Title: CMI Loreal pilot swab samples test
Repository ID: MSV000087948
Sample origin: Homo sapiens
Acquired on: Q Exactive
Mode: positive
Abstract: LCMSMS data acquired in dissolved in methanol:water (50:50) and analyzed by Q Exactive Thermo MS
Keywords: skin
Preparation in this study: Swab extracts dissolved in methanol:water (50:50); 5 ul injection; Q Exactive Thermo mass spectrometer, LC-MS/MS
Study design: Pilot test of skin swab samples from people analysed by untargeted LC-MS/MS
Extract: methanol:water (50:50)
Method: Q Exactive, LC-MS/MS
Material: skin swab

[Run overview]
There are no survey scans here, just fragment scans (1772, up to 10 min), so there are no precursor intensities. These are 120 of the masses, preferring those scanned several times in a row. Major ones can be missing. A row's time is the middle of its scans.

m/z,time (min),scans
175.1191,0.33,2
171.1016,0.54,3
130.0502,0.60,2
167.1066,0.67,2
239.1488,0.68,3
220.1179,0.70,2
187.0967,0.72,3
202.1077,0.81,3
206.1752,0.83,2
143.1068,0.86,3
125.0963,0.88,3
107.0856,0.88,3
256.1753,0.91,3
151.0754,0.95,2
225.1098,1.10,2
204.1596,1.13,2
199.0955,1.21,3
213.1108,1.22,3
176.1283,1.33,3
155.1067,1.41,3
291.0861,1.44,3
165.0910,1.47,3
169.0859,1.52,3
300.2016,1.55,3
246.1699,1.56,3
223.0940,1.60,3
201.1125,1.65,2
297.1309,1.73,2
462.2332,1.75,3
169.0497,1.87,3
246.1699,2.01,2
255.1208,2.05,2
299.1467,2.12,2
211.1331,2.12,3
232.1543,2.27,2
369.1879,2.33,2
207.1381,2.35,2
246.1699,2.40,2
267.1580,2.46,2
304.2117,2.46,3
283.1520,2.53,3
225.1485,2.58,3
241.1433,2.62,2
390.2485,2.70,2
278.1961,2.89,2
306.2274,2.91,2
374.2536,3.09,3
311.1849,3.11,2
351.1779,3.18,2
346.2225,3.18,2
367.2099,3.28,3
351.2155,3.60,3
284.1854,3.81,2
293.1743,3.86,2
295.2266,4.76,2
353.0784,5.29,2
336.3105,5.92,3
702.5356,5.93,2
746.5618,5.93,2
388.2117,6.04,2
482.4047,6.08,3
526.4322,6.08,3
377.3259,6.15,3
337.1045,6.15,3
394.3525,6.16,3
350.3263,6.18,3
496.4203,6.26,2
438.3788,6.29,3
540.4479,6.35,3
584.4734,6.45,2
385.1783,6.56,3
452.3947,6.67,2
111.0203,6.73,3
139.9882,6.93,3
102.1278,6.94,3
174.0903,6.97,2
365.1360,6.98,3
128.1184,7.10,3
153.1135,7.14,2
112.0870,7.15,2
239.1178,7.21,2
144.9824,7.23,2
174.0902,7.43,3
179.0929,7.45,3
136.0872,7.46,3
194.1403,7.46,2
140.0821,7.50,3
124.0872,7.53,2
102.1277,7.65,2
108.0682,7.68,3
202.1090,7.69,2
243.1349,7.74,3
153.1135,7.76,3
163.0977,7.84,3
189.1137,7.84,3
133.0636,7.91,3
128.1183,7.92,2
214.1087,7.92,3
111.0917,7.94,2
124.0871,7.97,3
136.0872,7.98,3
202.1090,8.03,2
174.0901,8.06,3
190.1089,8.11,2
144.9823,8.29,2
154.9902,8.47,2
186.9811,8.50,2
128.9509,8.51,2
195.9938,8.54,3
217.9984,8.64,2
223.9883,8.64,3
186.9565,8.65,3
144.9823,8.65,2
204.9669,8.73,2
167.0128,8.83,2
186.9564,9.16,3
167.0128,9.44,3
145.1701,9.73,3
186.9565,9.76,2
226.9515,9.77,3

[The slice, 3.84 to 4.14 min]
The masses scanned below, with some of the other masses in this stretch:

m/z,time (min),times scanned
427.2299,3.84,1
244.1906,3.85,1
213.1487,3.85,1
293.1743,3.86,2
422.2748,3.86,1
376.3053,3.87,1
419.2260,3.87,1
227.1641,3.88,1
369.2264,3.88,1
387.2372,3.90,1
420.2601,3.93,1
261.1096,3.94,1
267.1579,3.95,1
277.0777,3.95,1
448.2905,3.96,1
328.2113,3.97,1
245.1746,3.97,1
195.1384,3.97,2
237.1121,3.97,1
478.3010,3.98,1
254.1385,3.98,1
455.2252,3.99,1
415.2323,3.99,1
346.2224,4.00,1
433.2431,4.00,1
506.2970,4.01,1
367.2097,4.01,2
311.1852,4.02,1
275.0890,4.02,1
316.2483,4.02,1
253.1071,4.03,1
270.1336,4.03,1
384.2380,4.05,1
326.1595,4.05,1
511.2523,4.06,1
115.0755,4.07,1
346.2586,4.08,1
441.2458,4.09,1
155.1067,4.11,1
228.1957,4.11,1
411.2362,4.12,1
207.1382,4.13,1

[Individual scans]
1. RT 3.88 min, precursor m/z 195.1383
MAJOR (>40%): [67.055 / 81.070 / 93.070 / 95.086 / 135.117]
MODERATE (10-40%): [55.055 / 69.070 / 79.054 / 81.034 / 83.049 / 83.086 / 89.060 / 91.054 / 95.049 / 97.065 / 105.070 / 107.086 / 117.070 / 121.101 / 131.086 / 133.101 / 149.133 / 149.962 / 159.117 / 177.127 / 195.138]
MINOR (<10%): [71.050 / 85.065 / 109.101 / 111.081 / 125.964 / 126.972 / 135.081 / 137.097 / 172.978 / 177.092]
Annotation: Composition C12H19O2+; not identified further. Estimated probability 1.00.
Peaks: 195.138 C12H19O2+ precursor; 177.127 C12H17O+; 159.117 C12H15+; 149.133 C11H17+; 137.097 C9H13O+; 135.117 C10H15+; 135.081 C9H11O+; 133.101 C10H13+; 131.086 C10H11+; 121.101 C9H13+; 117.070 C9H9+; 111.081 C7H11O+; 109.101 C8H13+; 107.086 C8H11+; 105.070 C8H9+; 97.065 C6H9O+; 95.086 C7H11+; 95.049 C6H7O+; 93.070 C7H9+; 91.054 C7H7+; 85.065 C5H9O+; 83.086 C6H11+; 83.049 C5H7O+; 81.070 C6H9+; 81.034 C5H5O+; 79.054 C6H7+; 71.050 C4H7O+; 69.070 C5H9+; 67.055 C5H7+; 55.055 C4H7+

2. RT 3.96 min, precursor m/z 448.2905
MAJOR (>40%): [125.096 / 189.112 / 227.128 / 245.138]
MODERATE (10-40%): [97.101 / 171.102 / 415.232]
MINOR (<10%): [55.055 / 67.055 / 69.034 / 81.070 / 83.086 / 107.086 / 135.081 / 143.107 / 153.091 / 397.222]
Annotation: C22H42NO8+; most likely C22H38O8 as [M+NH4]+. No structure assigned. Estimated probability 0.94.
Peaks: 245.138 C12H21O5+; 227.128 C12H19O4+; 189.112 C9H17O4+; 171.102 C9H15O3+; 153.091 C9H13O2+; 143.107 C8H15O2+; 135.081 C9H11O+; 125.096 C8H13O+; 107.086 C8H11+; 97.101 C7H13+; 83.086 C6H11+; 81.070 C6H9+; 55.055 C4H7+

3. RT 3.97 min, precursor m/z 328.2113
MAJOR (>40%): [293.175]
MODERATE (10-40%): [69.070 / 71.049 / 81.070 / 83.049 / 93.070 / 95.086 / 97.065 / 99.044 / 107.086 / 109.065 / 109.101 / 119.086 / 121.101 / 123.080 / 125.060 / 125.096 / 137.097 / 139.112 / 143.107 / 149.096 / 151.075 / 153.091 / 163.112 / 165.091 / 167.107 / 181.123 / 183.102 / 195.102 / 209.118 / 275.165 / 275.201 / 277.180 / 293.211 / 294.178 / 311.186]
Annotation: Ion formula probably C17H30NO5+. Estimated probability 0.59.
Peaks: 311.186 C17H27O5+; 293.175 C17H25O4+; 275.165 C17H23O3+; 209.118 C12H17O3+; 195.102 C11H15O3+; 183.102 C10H15O3+; 181.123 C11H17O2+; 167.107 C10H15O2+; 165.091 C10H13O2+; 163.112 C11H15O+; 153.091 C9H13O2+; 151.075 C9H11O2+; 149.096 C10H13O+; 143.107 C8H15O2+; 139.112 C9H15O+; 137.097 C9H13O+; 125.096 C8H13O+; 125.060 C7H9O2+; 123.080 C8H11O+; 121.101 C9H13+; 119.086 C9H11+; 109.101 C8H13+; 109.065 C7H9O+; 107.086 C8H11+; 99.044 C5H7O2+; 97.065 C6H9O+; 95.086 C7H11+; 93.070 C7H9+; 83.049 C5H7O+; 81.070 C6H9+; 71.049 C4H7O+; 69.070 C5H9+

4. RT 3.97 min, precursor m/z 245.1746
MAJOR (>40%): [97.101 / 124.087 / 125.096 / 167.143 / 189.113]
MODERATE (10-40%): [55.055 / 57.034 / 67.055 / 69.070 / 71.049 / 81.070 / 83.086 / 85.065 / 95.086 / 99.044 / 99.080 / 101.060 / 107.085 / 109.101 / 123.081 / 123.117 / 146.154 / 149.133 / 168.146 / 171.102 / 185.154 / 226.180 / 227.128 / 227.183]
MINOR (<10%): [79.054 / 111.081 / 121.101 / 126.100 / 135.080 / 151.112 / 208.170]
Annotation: C13H25O4+; most likely C13H24O4 as [M+H]+. No structure assigned. Estimated probability 1.00.
Candidates for C13H24O4 [M+H]+, with the chance of each: Brassylic acid, O=C(O)CCCCCCCCCCCC(=O)O (0.13); 11-acetyloxyundecanoic acid, CC(=O)OCCCCCCCCCCC(=O)O (0.03); something else (0.84)
Peaks: 189.113 C9H17O4+; 185.154 C11H21O2+; 171.102 C9H15O3+; 167.143 C11H19O+; 151.112 C10H15O+; 149.133 C11H17+; 125.096 C8H13O+; 123.117 C9H15+; 123.081 C8H11O+; 121.101 C9H13+; 111.081 C7H11O+; 109.101 C8H13+; 107.085 C8H11+; 101.060 C5H9O2+; 99.080 C6H11O+; 99.044 C5H7O2+; 97.101 C7H13+; 95.086 C7H11+; 85.065 C5H9O+; 83.086 C6H11+; 81.070 C6H9+; 79.054 C6H7+; 71.049 C4H7O+; 69.070 C5H9+; 67.055 C5H7+; 57.034 C3H5O+; 55.055 C4H7+

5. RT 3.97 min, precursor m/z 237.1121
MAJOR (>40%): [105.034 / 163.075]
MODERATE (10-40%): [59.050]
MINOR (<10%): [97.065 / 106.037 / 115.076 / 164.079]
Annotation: C13H17O4+; most likely C13H16O4 as [M+H]+. No structure assigned. Estimated probability 0.98. Class: Benzene and substituted derivatives.
Peaks: 163.075 C10H11O2+; 115.076 C6H11O2+; 105.034 C7H5O+; 59.050 C3H7O+

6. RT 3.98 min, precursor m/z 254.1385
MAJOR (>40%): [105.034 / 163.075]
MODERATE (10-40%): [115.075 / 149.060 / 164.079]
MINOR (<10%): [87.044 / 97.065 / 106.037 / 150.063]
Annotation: Appears at about the same time as scan 5, and the two masses fit one molecule, C13H16O4, as [M+H]+ there and [M+NH4]+ here. The ion is then C13H20NO4+.
Peaks: 163.075 C10H11O2+; 149.060 C9H9O2+; 115.075 C6H11O2+; 105.034 C7H5O+; 97.065 C6H9O+; 87.044 C4H7O2+

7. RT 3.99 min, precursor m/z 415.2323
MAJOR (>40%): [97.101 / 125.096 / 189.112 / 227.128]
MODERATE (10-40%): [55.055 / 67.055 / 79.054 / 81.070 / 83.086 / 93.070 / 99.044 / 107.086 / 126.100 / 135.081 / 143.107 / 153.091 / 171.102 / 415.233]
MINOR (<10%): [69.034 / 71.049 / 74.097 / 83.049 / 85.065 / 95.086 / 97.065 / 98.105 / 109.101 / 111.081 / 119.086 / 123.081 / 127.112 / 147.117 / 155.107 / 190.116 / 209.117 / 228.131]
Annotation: Composition C21H35O8+; not identified further. Estimated probability 0.94.
Peaks: 415.233 C21H35O8+ precursor; 227.128 C12H19O4+; 209.117 C12H17O3+; 189.112 C9H17O4+; 171.102 C9H15O3+; 155.107 C9H15O2+; 153.091 C9H13O2+; 147.117 C11H15+; 143.107 C8H15O2+; 135.081 C9H11O+; 127.112 C8H15O+; 125.096 C8H13O+; 123.081 C8H11O+; 119.086 C9H11+; 111.081 C7H11O+; 109.101 C8H13+; 107.086 C8H11+; 99.044 C5H7O2+; 97.101 C7H13+; 97.065 C6H9O+; 95.086 C7H11+; 93.070 C7H9+; 85.065 C5H9O+; 83.086 C6H11+; 83.049 C5H7O+; 81.070 C6H9+; 79.054 C6H7+; 71.049 C4H7O+; 69.034 C4H5O+; 67.055 C5H7+; 55.055 C4H7+

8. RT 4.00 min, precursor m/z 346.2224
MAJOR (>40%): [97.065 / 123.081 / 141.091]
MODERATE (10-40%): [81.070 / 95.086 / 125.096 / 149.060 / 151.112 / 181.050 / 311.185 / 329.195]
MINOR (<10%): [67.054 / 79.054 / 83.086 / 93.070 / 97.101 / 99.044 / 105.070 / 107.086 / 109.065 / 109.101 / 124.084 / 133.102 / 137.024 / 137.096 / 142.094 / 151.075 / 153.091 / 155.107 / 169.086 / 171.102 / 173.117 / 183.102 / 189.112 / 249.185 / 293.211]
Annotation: C17H32NO6+; most likely C17H28O6 as [M+NH4]+. No structure assigned. Estimated probability 0.90.
Peaks: 329.195 C17H29O6+; 311.185 C17H27O5+; 249.185 C16H25O2+; 189.112 C9H17O4+; 183.102 C10H15O3+; 181.050 C9H9O4+; 173.117 C9H17O3+; 171.102 C9H15O3+; 169.086 C9H13O3+; 155.107 C9H15O2+; 153.091 C9H13O2+; 151.112 C10H15O+; 151.075 C9H11O2+; 149.060 C9H9O2+; 141.091 C8H13O2+; 137.096 C9H13O+; 137.024 C7H5O3+; 133.102 C10H13+; 125.096 C8H13O+; 123.081 C8H11O+; 109.101 C8H13+; 109.065 C7H9O+; 107.086 C8H11+; 105.070 C8H9+; 99.044 C5H7O2+; 97.101 C7H13+; 97.065 C6H9O+; 95.086 C7H11+; 93.070 C7H9+; 83.086 C6H11+; 81.070 C6H9+; 79.054 C6H7+; 67.054 C5H7+

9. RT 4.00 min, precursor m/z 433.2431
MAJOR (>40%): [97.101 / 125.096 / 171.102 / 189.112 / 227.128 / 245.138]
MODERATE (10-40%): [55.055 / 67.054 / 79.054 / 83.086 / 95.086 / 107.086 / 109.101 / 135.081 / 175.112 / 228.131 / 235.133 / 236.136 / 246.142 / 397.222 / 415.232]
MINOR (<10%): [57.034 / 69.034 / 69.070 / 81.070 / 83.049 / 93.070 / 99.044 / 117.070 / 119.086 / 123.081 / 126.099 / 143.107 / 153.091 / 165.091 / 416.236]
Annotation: Ion formula probably C21H37O9+.
Peaks: 415.232 C21H35O8+; 397.222 C21H33O7+; 245.138 C12H21O5+; 235.133 C14H19O3+; 227.128 C12H19O4+; 189.112 C9H17O4+; 175.112 C12H15O+; 171.102 C9H15O3+; 165.091 C10H13O2+; 153.091 C9H13O2+; 143.107 C8H15O2+; 135.081 C9H11O+; 125.096 C8H13O+; 123.081 C8H11O+; 119.086 C9H11+; 117.070 C9H9+; 109.101 C8H13+; 107.086 C8H11+; 99.044 C5H7O2+; 97.101 C7H13+; 95.086 C7H11+; 93.070 C7H9+; 83.086 C6H11+; 83.049 C5H7O+; 81.070 C6H9+; 79.054 C6H7+; 69.070 C5H9+; 69.034 C4H5O+; 67.054 C5H7+; 57.034 C3H5O+; 55.055 C4H7+

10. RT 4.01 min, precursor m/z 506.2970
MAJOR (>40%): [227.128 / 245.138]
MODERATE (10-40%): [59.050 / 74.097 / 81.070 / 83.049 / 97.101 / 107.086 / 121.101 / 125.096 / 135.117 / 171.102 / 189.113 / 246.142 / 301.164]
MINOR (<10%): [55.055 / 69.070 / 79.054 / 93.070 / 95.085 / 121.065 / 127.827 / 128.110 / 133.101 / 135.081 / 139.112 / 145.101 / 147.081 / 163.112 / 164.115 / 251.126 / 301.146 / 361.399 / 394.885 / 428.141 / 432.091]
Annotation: Composition C24H44NO10+; not identified further. Estimated probability 0.97.
Peaks: 301.164 C15H25O6+; 245.138 C12H21O5+; 227.128 C12H19O4+; 189.113 C9H17O4+; 171.102 C9H15O3+; 163.112 C11H15O+; 147.081 C10H11O+; 145.101 C11H13+; 139.112 C9H15O+; 135.117 C10H15+; 135.081 C9H11O+; 133.101 C10H13+; 125.096 C8H13O+; 121.101 C9H13+; 121.065 C8H9O+; 107.086 C8H11+; 97.101 C7H13+; 95.085 C7H11+; 93.070 C7H9+; 83.049 C5H7O+; 81.070 C6H9+; 79.054 C6H7+; 69.070 C5H9+; 59.050 C3H7O+; 55.055 C4H7+

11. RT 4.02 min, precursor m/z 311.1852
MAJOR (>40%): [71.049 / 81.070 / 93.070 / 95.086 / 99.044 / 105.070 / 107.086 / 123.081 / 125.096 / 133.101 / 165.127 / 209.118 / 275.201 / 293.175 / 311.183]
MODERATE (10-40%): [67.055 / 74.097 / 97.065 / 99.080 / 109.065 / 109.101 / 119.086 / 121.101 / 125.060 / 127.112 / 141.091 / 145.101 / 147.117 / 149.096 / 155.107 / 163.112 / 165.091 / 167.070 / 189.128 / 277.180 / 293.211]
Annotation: Elutes with scan 8, and together they fit one molecule, C17H28O6, as [M+NH4]+ there and [M+H-H2O]+ here. The ion is then C17H27O5+.
Peaks: 311.183 C17H27O5+ precursor; 293.175 C17H25O4+; 209.118 C12H17O3+; 189.128 C13H17O+; 167.070 C9H11O3+; 165.127 C11H17O+; 165.091 C10H13O2+; 163.112 C11H15O+; 155.107 C9H15O2+; 149.096 C10H13O+; 147.117 C11H15+; 145.101 C11H13+; 141.091 C8H13O2+; 133.101 C10H13+; 127.112 C8H15O+; 125.096 C8H13O+; 125.060 C7H9O2+; 123.081 C8H11O+; 121.101 C9H13+; 119.086 C9H11+; 109.101 C8H13+; 109.065 C7H9O+; 107.086 C8H11+; 105.070 C8H9+; 99.080 C6H11O+; 99.044 C5H7O2+; 97.065 C6H9O+; 95.086 C7H11+; 93.070 C7H9+; 81.070 C6H9+; 71.049 C4H7O+; 67.055 C5H7+

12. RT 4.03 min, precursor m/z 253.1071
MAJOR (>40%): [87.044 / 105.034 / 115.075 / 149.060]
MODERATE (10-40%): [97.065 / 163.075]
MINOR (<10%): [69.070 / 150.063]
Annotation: C13H17O5+; most likely C13H16O5 as [M+H]+. No structure assigned. Estimated probability 0.96. Class: Benzene and substituted derivatives.
Peaks: 163.075 C10H11O2+; 149.060 C9H9O2+; 115.075 C6H11O2+; 105.034 C7H5O+; 97.065 C6H9O+; 87.044 C4H7O2+; 69.070 C5H9+

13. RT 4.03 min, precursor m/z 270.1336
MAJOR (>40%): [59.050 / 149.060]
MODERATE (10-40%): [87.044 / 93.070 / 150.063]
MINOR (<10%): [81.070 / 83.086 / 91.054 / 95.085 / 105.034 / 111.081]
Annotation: Elutes with scan 12, and the two masses fit one molecule, C13H16O5, as [M+H]+ there and [M+NH4]+ here. That would make the ion C13H20NO5+.
Peaks: 149.060 C9H9O2+; 105.034 C7H5O+; 93.070 C7H9+; 91.054 C7H7+; 87.044 C4H7O2+; 81.070 C6H9+; 59.050 C3H7O+

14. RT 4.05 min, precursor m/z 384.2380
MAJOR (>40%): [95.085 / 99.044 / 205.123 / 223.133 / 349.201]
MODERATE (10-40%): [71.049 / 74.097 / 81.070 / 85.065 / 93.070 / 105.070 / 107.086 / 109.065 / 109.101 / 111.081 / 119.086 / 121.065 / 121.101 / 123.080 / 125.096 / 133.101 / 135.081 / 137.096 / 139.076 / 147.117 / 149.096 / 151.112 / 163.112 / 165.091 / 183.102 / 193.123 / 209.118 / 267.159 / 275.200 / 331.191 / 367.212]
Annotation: Composition C20H34NO6+; not identified further. Estimated probability 0.97.
Peaks: 367.212 C20H31O6+; 349.201 C20H29O5+; 331.191 C20H27O4+; 275.200 C18H27O2+; 267.159 C15H23O4+; 223.133 C13H19O3+; 209.118 C12H17O3+; 205.123 C13H17O2+; 193.123 C12H17O2+; 183.102 C10H15O3+; 165.091 C10H13O2+; 163.112 C11H15O+; 151.112 C10H15O+; 149.096 C10H13O+; 147.117 C11H15+; 139.076 C8H11O2+; 137.096 C9H13O+; 135.081 C9H11O+; 133.101 C10H13+; 125.096 C8H13O+; 123.080 C8H11O+; 121.101 C9H13+; 121.065 C8H9O+; 119.086 C9H11+; 111.081 C7H11O+; 109.101 C8H13+; 109.065 C7H9O+; 107.086 C8H11+; 105.070 C8H9+; 99.044 C5H7O2+; 95.085 C7H11+; 93.070 C7H9+; 85.065 C5H9O+; 81.070 C6H9+; 71.049 C4H7O+

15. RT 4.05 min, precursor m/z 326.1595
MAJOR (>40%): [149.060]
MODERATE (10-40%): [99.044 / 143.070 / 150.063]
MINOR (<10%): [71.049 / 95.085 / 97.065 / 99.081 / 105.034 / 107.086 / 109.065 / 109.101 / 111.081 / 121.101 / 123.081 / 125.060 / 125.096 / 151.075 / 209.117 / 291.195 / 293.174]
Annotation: C16H24NO6+; most likely C16H20O6 as [M+NH4]+. No structure assigned. Estimated probability 0.94. Class: Benzene and substituted derivatives.
Candidates for C16H20O6 [M+NH4]+, with the chance of each: CC(=O)CCC(=O)OCCOCCOC(=O)c1ccccc1 (in silico) (0.20); something else (0.80)
Peaks: 149.060 C9H9O2+; 143.070 C7H11O3+; 123.081 C8H11O+; 107.086 C8H11+; 105.034 C7H5O+; 99.044 C5H7O2+; 95.085 C7H11+; 71.049 C4H7O+

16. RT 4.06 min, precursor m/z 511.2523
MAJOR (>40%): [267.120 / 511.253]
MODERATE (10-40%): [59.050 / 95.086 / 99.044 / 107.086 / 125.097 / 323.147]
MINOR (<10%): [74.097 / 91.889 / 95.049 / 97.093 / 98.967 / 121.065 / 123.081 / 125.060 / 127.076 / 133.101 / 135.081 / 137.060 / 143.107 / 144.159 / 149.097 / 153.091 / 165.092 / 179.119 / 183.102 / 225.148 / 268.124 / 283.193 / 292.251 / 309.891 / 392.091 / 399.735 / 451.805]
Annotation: By mass alone: 165.092 C10H13O2+, 153.091 C9H13O2+, 149.097 C10H13O+, 143.107 C8H15O2+, 133.101 C10H13+, 125.097 C8H13O+, 125.060 C7H9O2+, 123.081 C8H11O+, 121.065 C8H9O+, 107.086 C8H11+, 99.044 C5H7O2+, 95.086 C7H11+, 95.049 C6H7O+, 74.097 C4H12N+. Formula: undetermined. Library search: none.

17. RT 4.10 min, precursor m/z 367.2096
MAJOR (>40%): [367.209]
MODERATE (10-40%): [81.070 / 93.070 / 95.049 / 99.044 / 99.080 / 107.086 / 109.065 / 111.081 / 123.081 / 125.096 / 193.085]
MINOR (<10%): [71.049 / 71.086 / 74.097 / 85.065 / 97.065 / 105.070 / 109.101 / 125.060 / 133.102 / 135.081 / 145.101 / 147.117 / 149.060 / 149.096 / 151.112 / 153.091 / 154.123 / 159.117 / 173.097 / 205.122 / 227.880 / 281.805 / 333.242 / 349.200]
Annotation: C18H32NaO6+; most likely C18H32O6 as [M+Na]+. No structure assigned. This ion alone may not settle the call. Estimated probability 0.89.
Peaks: 367.209 C18H32NaO6+ precursor; 349.200 C18H30NaO5+; 193.085 C9H14NaO3+; 173.097 C12H13O+; 159.117 C12H15+; 153.091 C9H13O2+; 151.112 C10H15O+; 149.096 C10H13O+; 149.060 C9H9O2+; 147.117 C11H15+; 145.101 C11H13+; 135.081 C9H11O+; 133.102 C10H13+; 125.096 C8H13O+; 125.060 C7H9O2+; 123.081 C8H11O+; 111.081 C7H11O+; 109.101 C8H13+; 109.065 C7H9O+; 107.086 C8H11+; 105.070 C8H9+; 99.080 C6H11O+; 99.044 C5H7O2+; 97.065 C6H9O+; 95.049 C6H7O+; 93.070 C7H9+; 85.065 C5H9O+; 81.070 C6H9+; 71.086 C5H11+; 71.049 C4H7O+

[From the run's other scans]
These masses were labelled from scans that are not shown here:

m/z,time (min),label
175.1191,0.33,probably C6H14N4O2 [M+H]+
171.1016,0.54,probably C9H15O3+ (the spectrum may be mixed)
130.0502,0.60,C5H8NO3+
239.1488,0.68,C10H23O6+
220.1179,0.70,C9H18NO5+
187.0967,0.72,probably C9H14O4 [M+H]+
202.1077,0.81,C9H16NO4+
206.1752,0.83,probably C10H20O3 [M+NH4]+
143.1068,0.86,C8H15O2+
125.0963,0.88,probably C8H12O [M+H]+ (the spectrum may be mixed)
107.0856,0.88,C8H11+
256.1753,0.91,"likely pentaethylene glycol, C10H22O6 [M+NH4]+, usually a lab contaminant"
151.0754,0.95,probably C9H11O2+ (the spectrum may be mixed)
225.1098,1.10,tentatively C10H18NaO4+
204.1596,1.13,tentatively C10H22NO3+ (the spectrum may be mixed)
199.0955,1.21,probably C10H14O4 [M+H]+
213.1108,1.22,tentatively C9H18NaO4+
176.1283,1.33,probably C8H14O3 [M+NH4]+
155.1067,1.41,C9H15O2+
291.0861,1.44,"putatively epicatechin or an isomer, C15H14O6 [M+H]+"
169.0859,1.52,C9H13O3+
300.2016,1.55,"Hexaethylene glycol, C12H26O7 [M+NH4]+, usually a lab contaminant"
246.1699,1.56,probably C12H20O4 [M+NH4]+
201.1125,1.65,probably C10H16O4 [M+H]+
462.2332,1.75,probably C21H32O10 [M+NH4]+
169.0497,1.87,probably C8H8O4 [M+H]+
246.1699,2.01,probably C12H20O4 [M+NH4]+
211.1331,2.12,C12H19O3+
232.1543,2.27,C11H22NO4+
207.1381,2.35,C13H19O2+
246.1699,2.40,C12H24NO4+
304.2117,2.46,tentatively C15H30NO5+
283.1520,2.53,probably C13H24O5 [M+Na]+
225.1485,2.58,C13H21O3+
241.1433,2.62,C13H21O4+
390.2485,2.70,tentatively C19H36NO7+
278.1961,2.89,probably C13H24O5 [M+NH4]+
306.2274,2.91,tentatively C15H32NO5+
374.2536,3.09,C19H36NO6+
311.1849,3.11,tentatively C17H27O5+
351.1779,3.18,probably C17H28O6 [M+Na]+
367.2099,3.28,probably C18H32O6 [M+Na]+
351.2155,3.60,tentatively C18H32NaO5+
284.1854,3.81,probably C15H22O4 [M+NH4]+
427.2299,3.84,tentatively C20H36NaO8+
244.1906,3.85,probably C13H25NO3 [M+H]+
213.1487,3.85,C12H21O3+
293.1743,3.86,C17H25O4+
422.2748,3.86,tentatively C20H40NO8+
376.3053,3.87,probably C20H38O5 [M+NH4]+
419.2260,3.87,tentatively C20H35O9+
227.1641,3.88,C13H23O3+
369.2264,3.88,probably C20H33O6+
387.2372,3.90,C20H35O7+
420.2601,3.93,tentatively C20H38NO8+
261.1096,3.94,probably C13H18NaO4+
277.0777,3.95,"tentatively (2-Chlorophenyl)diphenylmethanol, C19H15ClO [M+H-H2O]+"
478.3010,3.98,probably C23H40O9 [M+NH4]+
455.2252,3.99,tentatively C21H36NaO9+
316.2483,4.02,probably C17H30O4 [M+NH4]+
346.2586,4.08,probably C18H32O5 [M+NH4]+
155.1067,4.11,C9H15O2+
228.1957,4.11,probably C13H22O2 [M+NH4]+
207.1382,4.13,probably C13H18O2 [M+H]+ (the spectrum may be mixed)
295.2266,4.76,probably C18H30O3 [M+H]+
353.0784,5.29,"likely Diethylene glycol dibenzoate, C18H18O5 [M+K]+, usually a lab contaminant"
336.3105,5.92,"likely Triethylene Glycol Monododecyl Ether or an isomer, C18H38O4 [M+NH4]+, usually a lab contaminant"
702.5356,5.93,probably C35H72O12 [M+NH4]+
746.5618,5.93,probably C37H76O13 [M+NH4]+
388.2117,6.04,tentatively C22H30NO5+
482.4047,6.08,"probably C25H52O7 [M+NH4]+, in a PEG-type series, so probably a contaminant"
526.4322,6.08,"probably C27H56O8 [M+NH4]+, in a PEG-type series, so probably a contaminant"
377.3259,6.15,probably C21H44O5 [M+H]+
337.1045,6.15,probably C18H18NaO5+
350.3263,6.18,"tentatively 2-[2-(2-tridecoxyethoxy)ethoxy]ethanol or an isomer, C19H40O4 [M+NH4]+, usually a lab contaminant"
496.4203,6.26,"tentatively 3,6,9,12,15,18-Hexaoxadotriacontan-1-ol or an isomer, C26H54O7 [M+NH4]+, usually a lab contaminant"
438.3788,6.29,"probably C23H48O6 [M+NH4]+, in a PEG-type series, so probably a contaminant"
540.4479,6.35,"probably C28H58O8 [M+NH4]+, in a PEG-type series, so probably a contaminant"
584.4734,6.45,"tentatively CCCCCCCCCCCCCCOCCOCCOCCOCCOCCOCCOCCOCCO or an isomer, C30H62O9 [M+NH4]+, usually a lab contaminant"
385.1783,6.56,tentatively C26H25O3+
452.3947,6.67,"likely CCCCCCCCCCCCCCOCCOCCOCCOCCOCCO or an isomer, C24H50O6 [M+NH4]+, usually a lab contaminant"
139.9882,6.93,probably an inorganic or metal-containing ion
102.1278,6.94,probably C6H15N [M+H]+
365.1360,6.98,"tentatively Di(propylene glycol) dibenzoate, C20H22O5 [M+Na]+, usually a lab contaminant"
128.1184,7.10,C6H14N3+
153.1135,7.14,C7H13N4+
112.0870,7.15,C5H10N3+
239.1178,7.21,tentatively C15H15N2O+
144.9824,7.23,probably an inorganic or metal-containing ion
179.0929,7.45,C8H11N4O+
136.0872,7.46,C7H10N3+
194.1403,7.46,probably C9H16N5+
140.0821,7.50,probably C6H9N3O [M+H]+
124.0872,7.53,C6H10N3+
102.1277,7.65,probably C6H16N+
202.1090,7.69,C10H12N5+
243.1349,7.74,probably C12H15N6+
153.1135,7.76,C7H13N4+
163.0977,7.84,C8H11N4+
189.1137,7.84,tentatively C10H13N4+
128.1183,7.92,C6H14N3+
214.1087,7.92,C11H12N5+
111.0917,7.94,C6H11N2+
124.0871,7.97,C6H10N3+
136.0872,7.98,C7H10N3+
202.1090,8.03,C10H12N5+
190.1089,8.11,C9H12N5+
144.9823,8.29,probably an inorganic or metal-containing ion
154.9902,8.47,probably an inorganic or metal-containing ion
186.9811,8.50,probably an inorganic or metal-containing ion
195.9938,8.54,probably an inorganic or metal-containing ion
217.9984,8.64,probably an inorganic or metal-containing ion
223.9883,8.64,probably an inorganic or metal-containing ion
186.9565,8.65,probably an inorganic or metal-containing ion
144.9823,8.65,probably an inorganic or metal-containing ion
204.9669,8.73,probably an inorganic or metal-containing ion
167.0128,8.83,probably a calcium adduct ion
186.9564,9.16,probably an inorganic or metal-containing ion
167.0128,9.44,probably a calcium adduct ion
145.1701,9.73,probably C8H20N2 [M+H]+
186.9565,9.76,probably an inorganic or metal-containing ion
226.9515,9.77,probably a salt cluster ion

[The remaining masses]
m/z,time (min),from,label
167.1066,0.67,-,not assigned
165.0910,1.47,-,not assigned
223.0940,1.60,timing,probably [M+Na]+ of the molecule that gives 201.1125 (C10H16O4)
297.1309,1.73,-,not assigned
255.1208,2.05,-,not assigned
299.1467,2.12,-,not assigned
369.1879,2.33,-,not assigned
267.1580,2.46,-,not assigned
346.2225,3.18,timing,probably [M+NH4]+ of the molecule that gives 351.1779 (C17H28O6)
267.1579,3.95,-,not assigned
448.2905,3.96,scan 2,probably C22H38O8 [M+NH4]+
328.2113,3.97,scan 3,tentatively C17H30NO5+
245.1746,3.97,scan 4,probably C13H24O4 [M+H]+
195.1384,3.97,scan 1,C12H19O2+
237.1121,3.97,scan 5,probably C13H16O4 [M+H]+
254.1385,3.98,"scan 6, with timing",probably [M+NH4]+ of the molecule that gives 237.1121 (C13H16O4)
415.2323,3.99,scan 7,C21H35O8+
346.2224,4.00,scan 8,probably C17H28O6 [M+NH4]+
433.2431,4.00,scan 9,tentatively C21H37O9+
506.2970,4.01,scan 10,C24H44NO10+
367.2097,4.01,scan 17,probably C18H32O6 [M+Na]+
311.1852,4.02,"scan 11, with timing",probably [M+H-H2O]+ of the molecule that gives 346.2224 (C17H28O6)
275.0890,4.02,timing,probably [M+Na]+ of the molecule that gives 253.1071 (C13H16O5)
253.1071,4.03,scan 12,probably C13H16O5 [M+H]+
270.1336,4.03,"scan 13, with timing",probably [M+NH4]+ of the molecule that gives 253.1071 (C13H16O5)
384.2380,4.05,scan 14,C20H34NO6+
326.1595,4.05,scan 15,probably C16H20O6 [M+NH4]+
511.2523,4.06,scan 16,not assigned
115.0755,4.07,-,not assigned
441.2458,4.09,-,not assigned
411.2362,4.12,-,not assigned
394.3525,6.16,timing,probably [M+NH4]+ of the molecule that gives 377.3259 (C21H44O5)
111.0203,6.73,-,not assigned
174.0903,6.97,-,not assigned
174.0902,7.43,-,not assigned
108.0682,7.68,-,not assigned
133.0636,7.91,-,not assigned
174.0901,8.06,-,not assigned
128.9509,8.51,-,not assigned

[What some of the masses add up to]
- At 1.65 min, 2 masses probably come from one molecule, C10H16O4: 201.1125 [M+H]+ and 223.0940 [M+Na]+.
- At 3.18 min, 2 masses probably come from one molecule, C17H28O6: 351.1779 [M+Na]+ and 346.2225 [M+NH4]+.
- At 3.97 min, 2 masses probably come from one molecule, C13H16O4: 237.1121 [M+H]+ and 254.1385 [M+NH4]+.
- At 4.00 min, 2 masses probably come from one molecule, C17H28O6: 346.2224 [M+NH4]+ and 311.1852 [M+H-H2O]+.
- At 4.03 min, 3 masses probably come from one molecule, C13H16O5: 253.1071 [M+H]+, 275.0890 [M+Na]+ and 270.1336 [M+NH4]+.
- At 6.15 min, 2 masses probably come from one molecule, C21H44O5: 377.3259 [M+H]+ and 394.3525 [M+NH4]+.